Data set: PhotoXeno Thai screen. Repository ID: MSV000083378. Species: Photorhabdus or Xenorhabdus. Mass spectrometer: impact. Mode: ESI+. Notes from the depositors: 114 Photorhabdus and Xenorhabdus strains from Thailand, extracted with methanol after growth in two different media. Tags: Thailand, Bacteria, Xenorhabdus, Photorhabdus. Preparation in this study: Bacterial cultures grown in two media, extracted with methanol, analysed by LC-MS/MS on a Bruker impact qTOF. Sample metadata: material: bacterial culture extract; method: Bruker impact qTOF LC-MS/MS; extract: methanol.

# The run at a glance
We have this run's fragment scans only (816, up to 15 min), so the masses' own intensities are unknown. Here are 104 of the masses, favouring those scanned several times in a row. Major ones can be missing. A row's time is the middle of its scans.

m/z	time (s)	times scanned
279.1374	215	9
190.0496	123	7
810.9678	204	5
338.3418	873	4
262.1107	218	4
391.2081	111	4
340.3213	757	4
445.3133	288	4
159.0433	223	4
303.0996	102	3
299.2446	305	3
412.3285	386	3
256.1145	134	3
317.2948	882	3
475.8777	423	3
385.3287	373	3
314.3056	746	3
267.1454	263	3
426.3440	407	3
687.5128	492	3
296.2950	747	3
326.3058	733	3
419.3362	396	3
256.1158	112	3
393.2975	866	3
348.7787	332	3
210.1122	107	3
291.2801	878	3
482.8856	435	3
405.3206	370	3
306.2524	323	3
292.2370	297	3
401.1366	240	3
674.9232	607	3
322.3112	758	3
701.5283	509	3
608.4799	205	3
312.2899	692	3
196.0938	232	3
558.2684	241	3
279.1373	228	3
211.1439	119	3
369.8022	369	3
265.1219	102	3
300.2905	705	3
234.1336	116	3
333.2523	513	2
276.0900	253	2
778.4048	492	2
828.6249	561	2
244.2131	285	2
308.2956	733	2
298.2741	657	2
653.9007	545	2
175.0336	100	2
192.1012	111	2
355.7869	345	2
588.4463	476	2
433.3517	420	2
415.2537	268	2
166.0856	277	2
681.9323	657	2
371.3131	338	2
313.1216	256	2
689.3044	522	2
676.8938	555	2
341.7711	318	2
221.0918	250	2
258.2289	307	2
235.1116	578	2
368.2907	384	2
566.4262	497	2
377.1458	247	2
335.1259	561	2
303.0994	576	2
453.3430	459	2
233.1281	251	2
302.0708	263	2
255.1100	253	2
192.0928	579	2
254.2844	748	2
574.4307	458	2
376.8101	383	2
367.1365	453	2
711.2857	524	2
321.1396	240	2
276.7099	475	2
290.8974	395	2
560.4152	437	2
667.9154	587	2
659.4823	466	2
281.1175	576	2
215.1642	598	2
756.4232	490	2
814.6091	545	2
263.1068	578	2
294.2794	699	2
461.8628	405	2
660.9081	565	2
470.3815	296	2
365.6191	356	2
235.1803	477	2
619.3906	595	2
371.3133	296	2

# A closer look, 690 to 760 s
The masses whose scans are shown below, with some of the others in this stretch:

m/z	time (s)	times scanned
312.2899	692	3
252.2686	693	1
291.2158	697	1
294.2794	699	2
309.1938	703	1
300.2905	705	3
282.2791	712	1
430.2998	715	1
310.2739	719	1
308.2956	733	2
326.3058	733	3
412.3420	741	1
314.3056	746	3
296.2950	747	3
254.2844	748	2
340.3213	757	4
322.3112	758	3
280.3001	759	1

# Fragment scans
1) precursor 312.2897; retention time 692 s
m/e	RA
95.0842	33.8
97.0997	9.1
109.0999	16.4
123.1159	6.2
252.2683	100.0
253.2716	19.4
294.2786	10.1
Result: Best ion formula, uncertain: C19H38NO2+. Confidence 0.74.
Peak formulas, by exact mass:
- 294.2786: C19H36NO+ (H2O lost)
- 252.2683: C17H34N+ (C2H4O2 lost)
- 123.1159: C9H15+
- 109.0999: C8H13+
- 97.0997: C7H13+
- 95.0842: C7H11+

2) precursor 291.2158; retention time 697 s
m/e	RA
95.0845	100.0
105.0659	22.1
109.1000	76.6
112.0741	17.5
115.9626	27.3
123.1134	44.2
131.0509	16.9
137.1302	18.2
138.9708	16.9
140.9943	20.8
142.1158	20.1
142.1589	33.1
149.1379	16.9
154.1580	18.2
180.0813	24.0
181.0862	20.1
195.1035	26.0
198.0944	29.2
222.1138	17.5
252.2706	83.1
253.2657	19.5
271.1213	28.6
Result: By mass alone: 154.1580 C10H20N+, 149.1379 C5H17N4O+, 142.1589 C9H20N+. No formula scored well. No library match.

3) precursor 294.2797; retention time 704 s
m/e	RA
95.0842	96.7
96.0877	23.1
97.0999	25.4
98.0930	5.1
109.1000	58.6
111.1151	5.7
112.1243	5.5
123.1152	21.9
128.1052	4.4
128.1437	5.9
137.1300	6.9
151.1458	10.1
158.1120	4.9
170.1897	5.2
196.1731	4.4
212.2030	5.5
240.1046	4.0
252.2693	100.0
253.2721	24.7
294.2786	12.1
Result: Losses from the precursor: C2H2O to 252.2693. By mass alone: 170.1897 C11H24N+, 128.1437 C8H18N+, 111.1151 C8H15+, 97.0999 C7H13+. Ranked ion formulas (unconfirmed): C19H36NO+ 0.48. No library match.

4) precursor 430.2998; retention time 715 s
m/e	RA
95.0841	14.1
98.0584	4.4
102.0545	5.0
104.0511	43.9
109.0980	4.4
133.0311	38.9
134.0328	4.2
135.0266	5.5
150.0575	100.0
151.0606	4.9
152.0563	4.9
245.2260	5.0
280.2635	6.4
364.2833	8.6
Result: C23H44NO4S+; most likely C23H43NO4S as [M+H]+. No structure assigned. Confidence 0.97. Likely class: Carboxylic acids and derivatives.
Peak formulas, by exact mass:
- 280.2635: C18H34NO+
- 150.0575: C5H12NO2S+
- 135.0266: C8H7S+
- 133.0311: C5H9O2S+
- 104.0511: C4H10NS+
- 102.0545: C4H8NO2+
- 98.0584: C5H8NO+
- 95.0841: C7H11+

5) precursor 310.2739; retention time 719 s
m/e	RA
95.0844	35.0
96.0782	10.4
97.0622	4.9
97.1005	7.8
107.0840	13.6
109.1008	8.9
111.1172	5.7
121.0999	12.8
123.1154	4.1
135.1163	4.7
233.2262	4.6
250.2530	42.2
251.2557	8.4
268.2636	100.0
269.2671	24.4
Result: Best ion formula, uncertain: C19H36NO2+. Confidence 0.84.
Peak formulas, by exact mass:
- 268.2636: C17H34NO+ (C2H2O lost)
- 250.2530: C17H32N+ (C2H4O2 lost)
- 233.2262: C17H29+ (C2H7NO2 lost)
- 135.1163: C10H15+
- 123.1154: C9H15+
- 121.0999: C9H13+
- 111.1172: C8H15+
- 109.1008: C8H13+
- 107.0840: C8H11+
- 97.1005: C7H13+
- 95.0844: C7H11+

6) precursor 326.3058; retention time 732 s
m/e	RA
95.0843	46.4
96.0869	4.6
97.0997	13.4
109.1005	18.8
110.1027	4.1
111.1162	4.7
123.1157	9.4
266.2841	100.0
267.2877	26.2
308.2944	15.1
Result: Best ion formula, uncertain: C20H40NO2+. Confidence 0.79.
Peak formulas, by exact mass:
- 308.2944: C20H38NO+ (H2O lost)
- 266.2841: C18H36N+ (C2H4O2 lost)
- 123.1157: C9H15+
- 111.1162: C8H15+
- 109.1005: C8H13+
- 97.0997: C7H13+
- 95.0843: C7H11+

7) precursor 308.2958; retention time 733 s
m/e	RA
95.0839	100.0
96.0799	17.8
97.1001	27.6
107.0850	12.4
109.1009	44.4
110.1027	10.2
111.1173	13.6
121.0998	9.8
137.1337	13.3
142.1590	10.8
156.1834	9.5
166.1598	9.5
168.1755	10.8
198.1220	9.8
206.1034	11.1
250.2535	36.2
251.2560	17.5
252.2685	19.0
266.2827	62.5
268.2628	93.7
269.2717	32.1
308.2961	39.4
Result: By mass alone: 168.1755 C11H22N+, 166.1598 C11H20N+, 142.1590 C9H20N+, 111.1173 C8H15+, 97.1001 C7H13+. Ranked ion formulas (unconfirmed): C20H38NO+ 0.41. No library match.

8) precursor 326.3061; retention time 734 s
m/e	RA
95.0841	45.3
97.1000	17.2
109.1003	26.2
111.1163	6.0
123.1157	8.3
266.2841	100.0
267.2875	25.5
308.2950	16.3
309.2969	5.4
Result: Best ion formula, uncertain: C20H40NO2+. Confidence 0.79.
Peak formulas, by exact mass:
- 308.2950: C20H38NO+ (H2O lost)
- 266.2841: C18H36N+ (C2H4O2 lost)
- 123.1157: C9H15+
- 111.1163: C8H15+
- 109.1003: C8H13+
- 97.1000: C7H13+
- 95.0841: C7H11+

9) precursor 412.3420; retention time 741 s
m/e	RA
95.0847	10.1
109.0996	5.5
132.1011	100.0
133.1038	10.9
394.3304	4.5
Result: Ion formula C24H46NO4+; adduct and structure open. Confidence 1.00. Likely class: Carboxylic acids and derivatives.
Peak formulas, by exact mass:
- 394.3304: C24H44NO3+ (H2O lost)
- 132.1011: C6H14NO2+
- 109.0996: C8H13+
- 95.0847: C7H11+

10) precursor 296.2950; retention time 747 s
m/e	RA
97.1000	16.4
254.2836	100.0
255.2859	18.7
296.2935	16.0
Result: Losses from the precursor: C2H2O to 254.2836. Ranked ion formulas (unconfirmed): C19H38NO+ 0.58. The first would be C19H37NO as [M+H]+. Assuming C19H38NO+: fragment formulas: 254.2836 C17H36N+, 97.1000 C7H13+. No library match.

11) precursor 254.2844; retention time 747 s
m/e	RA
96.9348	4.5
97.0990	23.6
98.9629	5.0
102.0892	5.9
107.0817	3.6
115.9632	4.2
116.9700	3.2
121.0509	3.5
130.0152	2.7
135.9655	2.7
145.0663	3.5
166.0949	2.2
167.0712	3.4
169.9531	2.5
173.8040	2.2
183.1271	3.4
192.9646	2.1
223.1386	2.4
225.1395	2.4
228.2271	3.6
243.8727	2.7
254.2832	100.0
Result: Best ion formula, uncertain: C17H36N+. May be an in-source fragment.

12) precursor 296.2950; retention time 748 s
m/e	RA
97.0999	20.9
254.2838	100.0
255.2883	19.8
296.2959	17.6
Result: Losses from the precursor: C2H2O to 254.2838. Ranked ion formulas (unconfirmed): C19H38NO+ 0.59. The first would be C19H37NO as [M+H]+. Assuming C19H38NO+: fragments: 254.2838 C17H36N+, 97.0999 C7H13+. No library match.

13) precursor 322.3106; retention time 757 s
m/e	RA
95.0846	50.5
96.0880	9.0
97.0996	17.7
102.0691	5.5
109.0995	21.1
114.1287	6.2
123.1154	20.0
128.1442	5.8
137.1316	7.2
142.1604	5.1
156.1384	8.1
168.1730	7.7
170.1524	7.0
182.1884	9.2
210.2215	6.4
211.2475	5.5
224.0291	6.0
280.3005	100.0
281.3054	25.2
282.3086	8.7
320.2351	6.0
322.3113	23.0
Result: Ion formula C21H40NO+; adduct and structure open. Confidence 0.96.
Peak formulas, by exact mass:
- 322.3113: precursor
- 280.3005: C19H38N+ (C2H2O lost)
- 210.2215: C14H28N+
- 182.1884: C12H24N+
- 170.1524: C10H20NO+
- 168.1730: C11H22N+
- 156.1384: C9H18NO+
- 137.1316: C10H17+
- 128.1442: C8H18N+
- 123.1154: C9H15+
- 114.1287: C7H16N+
- 109.0995: C8H13+
- 97.0996: C7H13+
- 95.0846: C7H11+

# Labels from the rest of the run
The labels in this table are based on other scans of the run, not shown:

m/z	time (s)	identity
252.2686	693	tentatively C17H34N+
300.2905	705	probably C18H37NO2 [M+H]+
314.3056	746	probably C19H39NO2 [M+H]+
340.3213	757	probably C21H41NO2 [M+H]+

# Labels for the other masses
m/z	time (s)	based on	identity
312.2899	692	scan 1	tentatively C19H38NO2+
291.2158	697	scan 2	unknown
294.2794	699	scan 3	unknown
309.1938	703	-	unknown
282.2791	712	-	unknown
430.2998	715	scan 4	probably C23H43NO4S [M+H]+
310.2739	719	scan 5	tentatively C19H36NO2+
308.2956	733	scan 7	unknown
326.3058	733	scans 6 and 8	tentatively C20H40NO2+
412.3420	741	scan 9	C24H46NO4+
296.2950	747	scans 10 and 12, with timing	probably [M+H-H2O]+ of the molecule that gives 314.3056 (C19H39NO2)
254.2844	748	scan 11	tentatively C17H36N+
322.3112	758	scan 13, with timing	probably [M+H-H2O]+ of the molecule that gives 340.3213 (C21H41NO2)
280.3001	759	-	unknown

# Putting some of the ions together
- At 746 s, 2 masses probably come from one molecule, C19H39NO2: 314.3056 [M+H]+ and 296.2950 [M+H-H2O]+.
- At 757 s, 2 masses probably come from one molecule, C21H41NO2: 340.3213 [M+H]+ and 322.3112 [M+H-H2O]+.